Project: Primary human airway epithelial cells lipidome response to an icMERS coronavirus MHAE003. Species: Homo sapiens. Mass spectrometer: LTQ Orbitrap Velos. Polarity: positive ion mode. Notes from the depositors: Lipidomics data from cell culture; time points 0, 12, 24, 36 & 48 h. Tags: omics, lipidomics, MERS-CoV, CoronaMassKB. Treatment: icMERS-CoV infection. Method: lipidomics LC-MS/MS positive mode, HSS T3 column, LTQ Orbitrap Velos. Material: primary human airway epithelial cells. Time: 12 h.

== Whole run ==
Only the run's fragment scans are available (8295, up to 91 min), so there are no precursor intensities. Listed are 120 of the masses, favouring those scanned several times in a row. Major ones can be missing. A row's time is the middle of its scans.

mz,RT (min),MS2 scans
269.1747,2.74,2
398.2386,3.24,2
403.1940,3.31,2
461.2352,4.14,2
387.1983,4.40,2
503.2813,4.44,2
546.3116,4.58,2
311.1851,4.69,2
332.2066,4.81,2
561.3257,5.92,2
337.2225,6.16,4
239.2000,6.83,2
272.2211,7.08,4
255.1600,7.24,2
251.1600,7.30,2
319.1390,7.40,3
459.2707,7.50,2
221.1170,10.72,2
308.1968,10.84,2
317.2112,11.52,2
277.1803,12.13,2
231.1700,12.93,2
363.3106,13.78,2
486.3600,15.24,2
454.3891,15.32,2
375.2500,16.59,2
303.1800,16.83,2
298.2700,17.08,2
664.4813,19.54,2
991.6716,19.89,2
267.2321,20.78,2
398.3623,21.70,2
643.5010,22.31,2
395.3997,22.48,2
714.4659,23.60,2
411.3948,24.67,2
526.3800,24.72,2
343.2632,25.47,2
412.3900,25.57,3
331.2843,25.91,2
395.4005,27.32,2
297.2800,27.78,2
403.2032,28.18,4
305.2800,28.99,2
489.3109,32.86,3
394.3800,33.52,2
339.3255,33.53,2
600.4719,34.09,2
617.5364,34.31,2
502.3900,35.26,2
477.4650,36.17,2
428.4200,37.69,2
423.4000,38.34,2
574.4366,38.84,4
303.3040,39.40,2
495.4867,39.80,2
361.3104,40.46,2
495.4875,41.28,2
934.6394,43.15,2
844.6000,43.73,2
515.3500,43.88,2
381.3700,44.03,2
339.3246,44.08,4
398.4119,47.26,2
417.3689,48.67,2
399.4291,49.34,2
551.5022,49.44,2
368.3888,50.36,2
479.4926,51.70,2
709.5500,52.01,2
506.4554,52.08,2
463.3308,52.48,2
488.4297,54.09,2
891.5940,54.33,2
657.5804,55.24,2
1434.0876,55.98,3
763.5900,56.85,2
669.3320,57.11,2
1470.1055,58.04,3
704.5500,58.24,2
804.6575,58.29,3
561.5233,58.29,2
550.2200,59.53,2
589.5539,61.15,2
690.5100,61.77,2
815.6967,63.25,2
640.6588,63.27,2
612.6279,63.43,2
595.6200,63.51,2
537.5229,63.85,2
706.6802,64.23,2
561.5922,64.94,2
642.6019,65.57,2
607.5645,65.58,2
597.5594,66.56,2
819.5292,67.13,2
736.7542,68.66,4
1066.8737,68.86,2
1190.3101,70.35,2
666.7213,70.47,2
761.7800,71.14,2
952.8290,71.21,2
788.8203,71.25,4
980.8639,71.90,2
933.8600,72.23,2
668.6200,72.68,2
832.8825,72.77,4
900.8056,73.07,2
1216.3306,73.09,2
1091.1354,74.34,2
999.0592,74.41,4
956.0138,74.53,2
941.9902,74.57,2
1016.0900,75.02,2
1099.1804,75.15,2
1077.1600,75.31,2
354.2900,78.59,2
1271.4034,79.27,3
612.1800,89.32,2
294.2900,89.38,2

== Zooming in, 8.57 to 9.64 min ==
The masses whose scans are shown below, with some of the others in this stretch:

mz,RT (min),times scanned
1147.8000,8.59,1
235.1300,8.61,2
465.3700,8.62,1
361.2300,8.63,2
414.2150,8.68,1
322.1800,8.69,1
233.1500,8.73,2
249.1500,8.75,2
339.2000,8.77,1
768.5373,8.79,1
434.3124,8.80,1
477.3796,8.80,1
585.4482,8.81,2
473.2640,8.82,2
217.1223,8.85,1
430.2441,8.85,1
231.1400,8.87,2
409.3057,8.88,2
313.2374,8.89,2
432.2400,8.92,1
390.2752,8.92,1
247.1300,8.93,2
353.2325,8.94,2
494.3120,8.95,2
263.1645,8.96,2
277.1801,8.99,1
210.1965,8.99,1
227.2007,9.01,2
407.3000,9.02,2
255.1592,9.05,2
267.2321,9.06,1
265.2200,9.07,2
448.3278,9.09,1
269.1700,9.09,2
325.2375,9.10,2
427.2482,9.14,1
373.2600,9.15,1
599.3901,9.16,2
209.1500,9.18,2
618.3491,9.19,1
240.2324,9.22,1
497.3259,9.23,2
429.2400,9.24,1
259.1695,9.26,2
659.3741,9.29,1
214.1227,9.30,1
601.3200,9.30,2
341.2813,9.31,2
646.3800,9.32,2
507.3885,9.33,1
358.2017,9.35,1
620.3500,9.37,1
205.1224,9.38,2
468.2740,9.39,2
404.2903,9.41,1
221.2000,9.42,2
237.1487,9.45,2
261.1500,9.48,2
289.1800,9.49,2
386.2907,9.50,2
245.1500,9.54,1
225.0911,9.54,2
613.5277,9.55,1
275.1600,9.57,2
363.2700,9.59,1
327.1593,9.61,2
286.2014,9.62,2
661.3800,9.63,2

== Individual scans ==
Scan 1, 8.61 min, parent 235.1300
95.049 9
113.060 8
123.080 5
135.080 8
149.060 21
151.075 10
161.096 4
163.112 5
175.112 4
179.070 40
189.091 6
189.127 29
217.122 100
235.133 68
Ion C14H19O3+, likely [M+H]+ of C14H18O3; structure open. Estimated probability 0.83.
Assigned peaks:
- 95.049 C6H7O+
- 113.060 C6H9O2+
- 123.080 C8H11O+
- 135.080 C9H11O+
- 149.060 C9H9O2+ (loss of C5H10O)
- 151.075 C9H11O2+ (loss of C5H8O)
- 161.096 C11H13O+ (loss of C3H6O2)
- 163.112 C11H15O+ (loss of C3H4O2)
- 179.070 C10H11O3+ (loss of C4H8)
- 189.091 C12H13O2+ (loss of C2H6O)
- 189.127 C13H17O+ (loss of CH2O2)
- 217.122 C14H17O2+ (loss of H2O)
- 235.133 C14H19O3+ (precursor)

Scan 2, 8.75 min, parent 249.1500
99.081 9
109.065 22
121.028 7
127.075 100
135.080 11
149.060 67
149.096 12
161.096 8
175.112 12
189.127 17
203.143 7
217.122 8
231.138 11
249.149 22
Ion C15H21O3+, likely [M+H]+ of C15H20O3; structure open. Estimated probability 0.95.
Assigned peaks:
- 99.081 C6H11O+
- 109.065 C7H9O+
- 121.028 C7H5O2+
- 127.075 C7H11O2+
- 135.080 C9H11O+
- 149.060 C9H9O2+
- 149.096 C10H13O+
- 161.096 C11H13O+ (loss of C4H8O2)
- 175.112 C12H15O+ (loss of C3H6O2)
- 189.127 C13H17O+ (loss of C2H4O2)
- 203.143 C14H19O+ (loss of CH2O2)
- 217.122 C14H17O2+ (loss of CH4O)
- 231.138 C15H19O2+ (loss of H2O)
- 249.149 C15H21O3+ (precursor)

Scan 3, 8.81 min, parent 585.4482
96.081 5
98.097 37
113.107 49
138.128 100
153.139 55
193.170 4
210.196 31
By mass alone: 153.139 C9H17N2+, 138.128 C9H16N+, 113.107 C6H13N2+, 98.097 C6H12N+.

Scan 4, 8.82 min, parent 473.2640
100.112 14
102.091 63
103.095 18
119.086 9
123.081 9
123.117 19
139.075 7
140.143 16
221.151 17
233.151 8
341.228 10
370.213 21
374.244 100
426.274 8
By mass alone: 140.143 C9H18N+, 123.117 C9H15+, 119.086 C9H11+, 100.112 C6H14N+.

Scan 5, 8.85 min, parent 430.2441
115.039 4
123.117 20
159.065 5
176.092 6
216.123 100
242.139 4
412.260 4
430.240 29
[M+H]+ of C21H35NO8, probably COC(=O)CCC(=O)OCCN1C(C)(C)CC(OC(=O)CCC(=O)OC)CC1(C)C. Estimated probability 0.76. Class: Carboxylic acids and derivatives.
Assigned peaks:
- 123.117 C9H15+
- 159.065 C7H11O4+ (*CCOC(=O)CCC(=O)OC)
- 176.092 C7H14NO4+
- 216.123 C10H18NO4+
- 242.139 C12H20NO4+
- 430.240 C21H36NO8+ (precursor)
Structure candidates for C21H35NO8 [M+H]+, most likely first:
- 76% COC(=O)CCC(=O)OCCN1C(C)(C)CC(OC(=O)CCC(=O)OC)CC1(C)C
- 24% other

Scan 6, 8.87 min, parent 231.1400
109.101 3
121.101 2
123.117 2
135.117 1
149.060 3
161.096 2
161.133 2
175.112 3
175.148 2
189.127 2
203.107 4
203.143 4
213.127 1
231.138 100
Composition C15H19O2+; not identified further. Estimated probability 0.92.
Assigned peaks:
- 109.101 C8H13+
- 121.101 C9H13+
- 123.117 C9H15+
- 135.117 C10H15+ (loss of C5H4O2)
- 149.060 C9H9O2+ (loss of C6H10)
- 161.096 C11H13O+ (loss of C4H6O)
- 161.133 C12H17+ (loss of C3H2O2)
- 175.112 C12H15O+ (loss of C3H4O)
- 175.148 C13H19+ (loss of C2O2)
- 189.127 C13H17O+ (loss of C2H2O)
- 203.107 C13H15O2+ (loss of C2H4)
- 203.143 C14H19O+ (loss of CO)
- 213.127 C15H17O+ (loss of H2O)
- 231.138 C15H19O2+ (precursor)

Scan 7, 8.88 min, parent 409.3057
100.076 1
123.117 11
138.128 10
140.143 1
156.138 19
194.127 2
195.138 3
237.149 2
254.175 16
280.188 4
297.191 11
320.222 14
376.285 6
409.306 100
Ion C23H41N2O4+, likely [M+H]+ of C23H40N2O4; structure open. Estimated probability 0.88.
Assigned peaks:
- 100.076 C5H10NO+
- 123.117 C9H15+
- 138.128 C9H16N+
- 140.143 C9H18N+
- 156.138 C9H18NO+
- 195.138 C12H19O2+
- 237.149 C14H21O3+
- 254.175 C14H24NO3+
- 320.222 C19H30NO3+ (loss of C4H11NO)
- 409.306 C23H41N2O4+ (precursor)

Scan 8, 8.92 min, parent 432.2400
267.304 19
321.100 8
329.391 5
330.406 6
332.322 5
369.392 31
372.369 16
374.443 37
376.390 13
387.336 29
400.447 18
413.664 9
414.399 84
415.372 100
Best ion formula, uncertain: C21H36NO8+. What was isolated is the M+2 isotope of that ion.

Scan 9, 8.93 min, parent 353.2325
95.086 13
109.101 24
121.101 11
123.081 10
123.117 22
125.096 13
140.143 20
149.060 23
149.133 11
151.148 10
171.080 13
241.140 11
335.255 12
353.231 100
Composition C20H33O5+; not identified further. Estimated probability 0.97.
Assigned peaks:
- 95.086 C7H11+
- 109.101 C8H13+
- 121.101 C9H13+
- 123.081 C8H11O+
- 123.117 C9H15+
- 125.096 C8H13O+
- 149.060 C9H9O2+
- 149.133 C11H17+
- 151.148 C11H19+
- 171.080 C12H11O+
- 353.231 C20H33O5+ (precursor)

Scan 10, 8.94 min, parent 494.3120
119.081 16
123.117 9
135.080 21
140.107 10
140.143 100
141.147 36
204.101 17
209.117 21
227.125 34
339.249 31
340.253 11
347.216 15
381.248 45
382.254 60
By mass alone: 140.143 C9H18N+, 123.117 C9H15+, 119.081 C4H11N2O2+.

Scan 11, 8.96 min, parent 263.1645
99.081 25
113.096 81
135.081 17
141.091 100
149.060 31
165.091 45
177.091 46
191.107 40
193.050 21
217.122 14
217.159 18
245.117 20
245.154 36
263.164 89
Ion C16H23O3+, likely [M+H]+ of C16H22O3; structure open. Estimated probability 0.95.
Assigned peaks:
- 99.081 C6H11O+
- 113.096 C7H13O+
- 135.081 C9H11O+
- 141.091 C8H13O2+
- 149.060 C9H9O2+
- 165.091 C10H13O2+ (loss of C6H10O)
- 177.091 C11H13O2+ (loss of C5H10O)
- 191.107 C12H15O2+ (loss of C4H8O)
- 217.122 C14H17O2+ (loss of C2H6O)
- 217.159 C15H21O+ (loss of CH2O2)
- 245.154 C16H21O2+ (loss of H2O)
- 263.164 C16H23O3+ (precursor)

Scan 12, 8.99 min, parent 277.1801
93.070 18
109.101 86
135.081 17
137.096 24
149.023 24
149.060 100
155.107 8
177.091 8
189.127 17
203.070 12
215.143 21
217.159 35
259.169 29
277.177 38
Composition C17H25O3+; not identified further. Estimated probability 1.00.
Assigned peaks:
- 93.070 C7H9+
- 109.101 C8H13+
- 135.081 C9H11O+
- 137.096 C9H13O+
- 149.023 C8H5O3+
- 149.060 C9H9O2+
- 155.107 C9H15O2+
- 177.091 C11H13O2+
- 189.127 C13H17O+ (loss of C4H8O2)
- 215.143 C15H19O+ (loss of C2H6O2)
- 217.159 C15H21O+ (loss of C2H4O2)
- 259.169 C17H23O2+ (loss of H2O)
- 277.177 C17H25O3+ (precursor)

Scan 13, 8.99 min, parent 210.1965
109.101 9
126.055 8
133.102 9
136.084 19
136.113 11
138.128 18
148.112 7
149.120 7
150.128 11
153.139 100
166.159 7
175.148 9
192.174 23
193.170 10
Ion C12H24N3+, likely [M+H]+ of C12H23N3; structure open. A better scan would help confirm this. Estimated probability 0.71.
Assigned peaks:
- 109.101 C8H13+
- 136.113 C9H14N+ (loss of C3H10N2)
- 138.128 C9H16N+ (loss of C3H8N2)
- 150.128 C10H16N+ (loss of C2H8N2)
- 153.139 C9H17N2+ (loss of C3H7N)
- 166.159 C11H20N+ (loss of CH4N2)
- 193.170 C12H21N2+ (loss of NH3)
Structure candidates for C12H23N3 [M+H]+, most likely first:
- 12% CC12CN3CC(C)(CN(C1)C3(C)C)C2N
- 88% other

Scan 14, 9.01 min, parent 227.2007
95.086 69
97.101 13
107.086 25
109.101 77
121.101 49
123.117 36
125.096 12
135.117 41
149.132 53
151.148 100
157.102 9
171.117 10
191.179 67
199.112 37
Ion C14H27O2+, likely [M+H]+ of C14H26O2; structure open. Estimated probability 0.99.
Assigned peaks:
- 95.086 C7H11+
- 97.101 C7H13+
- 107.086 C8H11+
- 109.101 C8H13+
- 121.101 C9H13+
- 123.117 C9H15+
- 125.096 C8H13O+
- 149.132 C11H17+
- 151.148 C11H19+ (loss of C3H8O2)
- 191.179 C14H23+ (loss of 2 H2O)

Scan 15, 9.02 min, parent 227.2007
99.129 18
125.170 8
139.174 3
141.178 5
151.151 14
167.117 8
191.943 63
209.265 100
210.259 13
Composition C14H27O2+; not identified further. A better scan would help confirm this. Some main peaks are unassigned, so the spectrum may be mixed.

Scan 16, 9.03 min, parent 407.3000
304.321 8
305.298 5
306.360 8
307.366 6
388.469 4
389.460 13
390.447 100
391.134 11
Best ion formula, uncertain: C22H39N4O3+. A better scan would help confirm this. Some main peaks are unassigned, so the spectrum may be mixed.

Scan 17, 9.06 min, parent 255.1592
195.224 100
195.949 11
Best ion formula, uncertain: C14H23O4+. A better scan would help confirm this. Some main peaks are unassigned, so the spectrum may be mixed.

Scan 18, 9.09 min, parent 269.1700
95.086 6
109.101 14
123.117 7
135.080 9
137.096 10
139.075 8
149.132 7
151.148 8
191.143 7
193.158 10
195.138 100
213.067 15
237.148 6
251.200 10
By mass alone: 151.148 C11H19+, 149.132 C11H17+, 123.117 C9H15+, 109.101 C8H13+, 95.086 C7H11+.

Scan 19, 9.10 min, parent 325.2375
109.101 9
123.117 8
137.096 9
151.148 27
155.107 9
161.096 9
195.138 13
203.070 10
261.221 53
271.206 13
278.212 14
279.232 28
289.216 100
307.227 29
Ion C19H33O4+, likely [M+H]+ of C19H32O4; structure open. Estimated probability 0.92.
Assigned peaks:
- 109.101 C8H13+
- 123.117 C9H15+
- 137.096 C9H13O+
- 151.148 C11H19+
- 155.107 C9H15O2+
- 161.096 C11H13O+
- 195.138 C12H19O2+
- 261.221 C18H29O+ (loss of CH2O2 + H2O)
- 271.206 C19H27O+ (loss of 3 H2O)
- 279.232 C18H31O2+ (loss of CH2O2)
- 289.216 C19H29O2+ (loss of 2 H2O)
- 307.227 C19H31O3+ (loss of H2O)

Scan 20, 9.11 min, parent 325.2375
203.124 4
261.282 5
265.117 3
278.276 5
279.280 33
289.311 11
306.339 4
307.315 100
Composition C19H33O4+; not identified further. A better scan would help confirm this. Some main peaks are unassigned, so the spectrum may be mixed.

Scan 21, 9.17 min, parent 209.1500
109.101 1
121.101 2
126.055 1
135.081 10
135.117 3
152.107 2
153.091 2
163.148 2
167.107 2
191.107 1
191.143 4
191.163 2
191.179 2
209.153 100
Unknown.

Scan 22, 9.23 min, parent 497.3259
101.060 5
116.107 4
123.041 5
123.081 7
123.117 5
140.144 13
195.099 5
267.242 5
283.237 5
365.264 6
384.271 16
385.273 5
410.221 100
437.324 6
By mass alone: 140.144 C9H18N+, 123.117 C9H15+, 123.081 C8H11O+.

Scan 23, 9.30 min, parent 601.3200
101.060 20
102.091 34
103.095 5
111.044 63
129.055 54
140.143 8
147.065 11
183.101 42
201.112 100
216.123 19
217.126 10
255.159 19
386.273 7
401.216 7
[M+H]+ of C30H48O12; probably (AA-BD)3 cyclic, O=C1CCCCC(=O)OCCCCOC(=O)CCCCC(=O)OCCCCOC(=O)CCCCC(=O)OCCCCO1 or a near isomer. Estimated probability 0.78.
Assigned peaks:
- 101.060 C5H9O2+
- 111.044 C6H7O2+
- 129.055 C6H9O3+
- 147.065 C6H11O4+
- 183.101 C10H15O3+
- 201.112 C10H17O4+
- 255.159 C14H23O4+
- 401.216 C20H33O8+
Structure candidates for C30H48O12 [M+H]+, most likely first:
- 35% (AA-BD)3 cyclic, O=C1CCCCC(=O)OCCCCOC(=O)CCCCC(=O)OCCCCOC(=O)CCCCC(=O)OCCCCO1
- 65% other

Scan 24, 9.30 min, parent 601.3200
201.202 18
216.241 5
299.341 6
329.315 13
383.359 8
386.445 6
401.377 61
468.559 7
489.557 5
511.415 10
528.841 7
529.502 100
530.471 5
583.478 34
Best ion formula, uncertain: C30H49O12+. A better scan would help confirm this. Some main peaks are unassigned, so the spectrum may be mixed.

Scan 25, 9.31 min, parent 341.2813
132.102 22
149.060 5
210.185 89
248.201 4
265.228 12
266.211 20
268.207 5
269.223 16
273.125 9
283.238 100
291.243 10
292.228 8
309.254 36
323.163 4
Candidate ion formulas, none certain: C19H37N2O3+ 0.53. If right, neutral C19H36N2O3, [M+H]+. If C19H37N2O3+: fragments: 309.254 C18H33N2O2+, 292.228 C18H30NO2+, 291.243 C18H31N2O+, 283.238 C16H31N2O2+, 269.223 C15H29N2O2+, 266.211 C16H28NO2+, 265.228 C16H29N2O+, 248.201 C16H26NO+, 210.185 C13H24NO+, 149.060 C9H9O2+, 132.102 C6H14NO2+.

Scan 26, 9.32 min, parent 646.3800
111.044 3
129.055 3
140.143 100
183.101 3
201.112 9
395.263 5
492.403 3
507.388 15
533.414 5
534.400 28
Candidate ion formulas, none certain: C32H56NO12+ 0.24. By mass alone: 140.143 C9H18N+.

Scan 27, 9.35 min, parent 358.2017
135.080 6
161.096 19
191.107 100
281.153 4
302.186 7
[M+NH4]+ of C21H24O4, probably Bisphenol A diglycidyl ether, CC(C)(c1ccc(OCC2CO2)cc1)c1ccc(OCC2CO2)cc1. Estimated probability 0.89. Class: Benzene and substituted derivatives.
Assigned peaks:
- 135.080 C9H11O+
- 161.096 C11H13O+
- 191.107 C12H15O2+ (*C(C)(C)c1ccc(OCC2CO2)cc1)
Structure candidates for C21H24O4 [M+NH4]+, most likely first:
- 89% Bisphenol A diglycidyl ether, CC(C)(c1ccc(OCC2CO2)cc1)c1ccc(OCC2CO2)cc1
- 11% other

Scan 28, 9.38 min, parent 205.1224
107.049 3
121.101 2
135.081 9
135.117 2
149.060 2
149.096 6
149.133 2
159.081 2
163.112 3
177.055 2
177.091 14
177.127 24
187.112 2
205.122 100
Composition C13H17O2+; not identified further. Estimated probability 0.99.
Assigned peaks:
- 107.049 C7H7O+ (loss of C6H10O)
- 121.101 C9H13+ (loss of C4H4O2)
- 135.081 C9H11O+ (loss of C4H6O)
- 135.117 C10H15+ (loss of C3H2O2)
- 149.060 C9H9O2+ (loss of C4H8)
- 149.096 C10H13O+ (loss of C3H4O)
- 149.133 C11H17+ (loss of C2O2)
- 159.081 C11H11O+ (loss of C2H6O)
- 163.112 C11H15O+ (loss of C2H2O)
- 177.091 C11H13O2+ (loss of C2H4)
- 177.127 C12H17O+ (loss of CO)
- 187.112 C13H15O+ (loss of H2O)
- 205.122 C13H17O2+ (precursor)
Structure candidates for C13H16O2 [M+H]+, most likely first:
- 9% 4-ethoxy-5,6,7,8-tetrahydronaphthalene-1-carbaldehyde, CCOc1ccc(C=O)c2c1CCCC2
- 4% 6,8-diethyl-3,4-dihydrochromen-2-one, CCc1cc(CC)c2c(c1)CCC(=O)O2
- 87% other

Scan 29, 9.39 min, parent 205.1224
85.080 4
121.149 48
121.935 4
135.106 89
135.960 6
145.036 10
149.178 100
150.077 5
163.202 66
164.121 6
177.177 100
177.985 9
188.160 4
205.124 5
Composition C13H17O2+; not identified further. A better scan would help confirm this. Some main peaks are unassigned, so the spectrum may be mixed.

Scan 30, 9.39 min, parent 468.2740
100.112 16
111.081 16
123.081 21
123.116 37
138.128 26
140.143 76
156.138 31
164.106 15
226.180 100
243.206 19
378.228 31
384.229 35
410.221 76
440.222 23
By mass alone: 140.143 C9H18N+, 138.128 C9H16N+, 123.116 C9H15+, 100.112 C6H14N+.

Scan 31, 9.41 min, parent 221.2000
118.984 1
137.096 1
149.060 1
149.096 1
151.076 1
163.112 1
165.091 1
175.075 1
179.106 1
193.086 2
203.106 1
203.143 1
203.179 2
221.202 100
Unknown.

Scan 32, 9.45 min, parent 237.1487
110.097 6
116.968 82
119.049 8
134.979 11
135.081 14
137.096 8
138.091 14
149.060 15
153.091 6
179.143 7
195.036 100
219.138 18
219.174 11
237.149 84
Ion C14H21O3+, likely [M+H]+ of C14H20O3; structure open.

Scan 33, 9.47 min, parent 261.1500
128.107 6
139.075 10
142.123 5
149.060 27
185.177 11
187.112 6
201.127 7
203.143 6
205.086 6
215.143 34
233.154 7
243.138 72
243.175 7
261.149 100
Likely calcium adduct ion: CaC13H23N3+. Estimated probability 0.59.

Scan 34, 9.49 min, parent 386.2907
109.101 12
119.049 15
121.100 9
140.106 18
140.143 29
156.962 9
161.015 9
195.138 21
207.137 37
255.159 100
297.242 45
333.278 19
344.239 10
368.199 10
Candidate ion formulas, none certain: C21H40NO5+ 0.45. By mass alone: 140.143 C9H18N+, 109.101 C8H13+.

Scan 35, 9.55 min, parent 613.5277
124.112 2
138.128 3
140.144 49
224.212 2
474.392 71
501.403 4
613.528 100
Candidate ion formulas, none certain: C39H69N2O3+ 0.15. By mass alone: 140.144 C9H18N+.

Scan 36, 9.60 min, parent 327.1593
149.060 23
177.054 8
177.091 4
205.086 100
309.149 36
Composition C20H23O4+; not identified further. Estimated probability 1.00.
Assigned peaks:
- 149.060 C9H9O2+
- 177.054 C10H9O3+
- 205.086 C12H13O3+
- 309.149 C20H21O3+ (loss of H2O)

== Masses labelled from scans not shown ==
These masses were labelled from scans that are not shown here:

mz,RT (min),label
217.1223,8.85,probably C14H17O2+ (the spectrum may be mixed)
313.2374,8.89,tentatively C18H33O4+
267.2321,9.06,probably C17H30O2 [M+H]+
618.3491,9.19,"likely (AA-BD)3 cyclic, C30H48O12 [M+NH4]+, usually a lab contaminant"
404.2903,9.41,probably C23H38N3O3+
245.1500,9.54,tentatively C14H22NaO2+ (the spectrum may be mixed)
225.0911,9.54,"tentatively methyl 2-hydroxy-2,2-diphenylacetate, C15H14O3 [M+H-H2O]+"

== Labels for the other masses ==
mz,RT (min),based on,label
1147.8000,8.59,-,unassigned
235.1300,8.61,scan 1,probably C14H18O3 [M+H]+
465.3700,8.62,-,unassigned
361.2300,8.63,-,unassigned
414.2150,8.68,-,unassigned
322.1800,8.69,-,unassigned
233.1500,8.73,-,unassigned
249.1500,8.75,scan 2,probably C15H20O3 [M+H]+
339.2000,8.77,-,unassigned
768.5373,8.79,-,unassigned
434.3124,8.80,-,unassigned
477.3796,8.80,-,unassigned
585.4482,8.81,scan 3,unassigned
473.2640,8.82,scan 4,unassigned
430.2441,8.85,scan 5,"likely COC(=O)CCC(=O)OCCN1C(C)(C)CC(OC(=O)CCC(=O)OC)CC1(C)C, C21H35NO8 [M+H]+, usually a lab contaminant"
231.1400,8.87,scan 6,C15H19O2+
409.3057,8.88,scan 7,probably C23H40N2O4 [M+H]+
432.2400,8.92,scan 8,perhaps an isotope peak of C21H36NO8+
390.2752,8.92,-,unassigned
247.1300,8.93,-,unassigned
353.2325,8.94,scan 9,C20H33O5+
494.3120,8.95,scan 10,unassigned
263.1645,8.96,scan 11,probably C16H22O3 [M+H]+
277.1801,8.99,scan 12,C17H25O3+
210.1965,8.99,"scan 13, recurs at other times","probably C12H23N3 [M+H]+ (perhaps background, or a peak's tail)"
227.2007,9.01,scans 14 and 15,probably C14H26O2 [M+H]+
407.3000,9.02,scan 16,tentatively C22H39N4O3+ (the spectrum may be mixed)
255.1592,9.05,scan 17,tentatively C14H23O4+ (the spectrum may be mixed)
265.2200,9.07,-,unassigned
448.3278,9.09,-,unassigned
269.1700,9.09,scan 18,unassigned
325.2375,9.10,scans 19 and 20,probably C19H32O4 [M+H]+
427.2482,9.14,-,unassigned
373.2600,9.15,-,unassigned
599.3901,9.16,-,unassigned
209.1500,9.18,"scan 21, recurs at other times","unassigned (perhaps background, or a peak's tail)"
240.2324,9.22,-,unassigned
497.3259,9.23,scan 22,unassigned
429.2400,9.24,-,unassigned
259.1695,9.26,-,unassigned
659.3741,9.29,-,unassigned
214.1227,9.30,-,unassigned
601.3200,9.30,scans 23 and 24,"likely (AA-BD)3 cyclic or an isomer, C30H48O12 [M+H]+, usually a lab contaminant"
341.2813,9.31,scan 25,unassigned
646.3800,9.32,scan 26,unassigned
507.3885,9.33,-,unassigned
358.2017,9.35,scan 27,"likely Bisphenol A diglycidyl ether, C21H24O4 [M+NH4]+, usually a lab contaminant"
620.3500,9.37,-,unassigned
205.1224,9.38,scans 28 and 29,C13H17O2+
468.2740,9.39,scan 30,unassigned
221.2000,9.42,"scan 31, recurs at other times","unassigned (perhaps background, or a peak's tail)"
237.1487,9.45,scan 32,probably C14H20O3 [M+H]+
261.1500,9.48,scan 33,probably a calcium adduct ion
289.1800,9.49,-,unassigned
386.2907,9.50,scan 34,unassigned
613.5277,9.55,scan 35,unassigned
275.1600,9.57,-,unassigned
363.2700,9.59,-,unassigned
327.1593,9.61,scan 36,C20H23O4+
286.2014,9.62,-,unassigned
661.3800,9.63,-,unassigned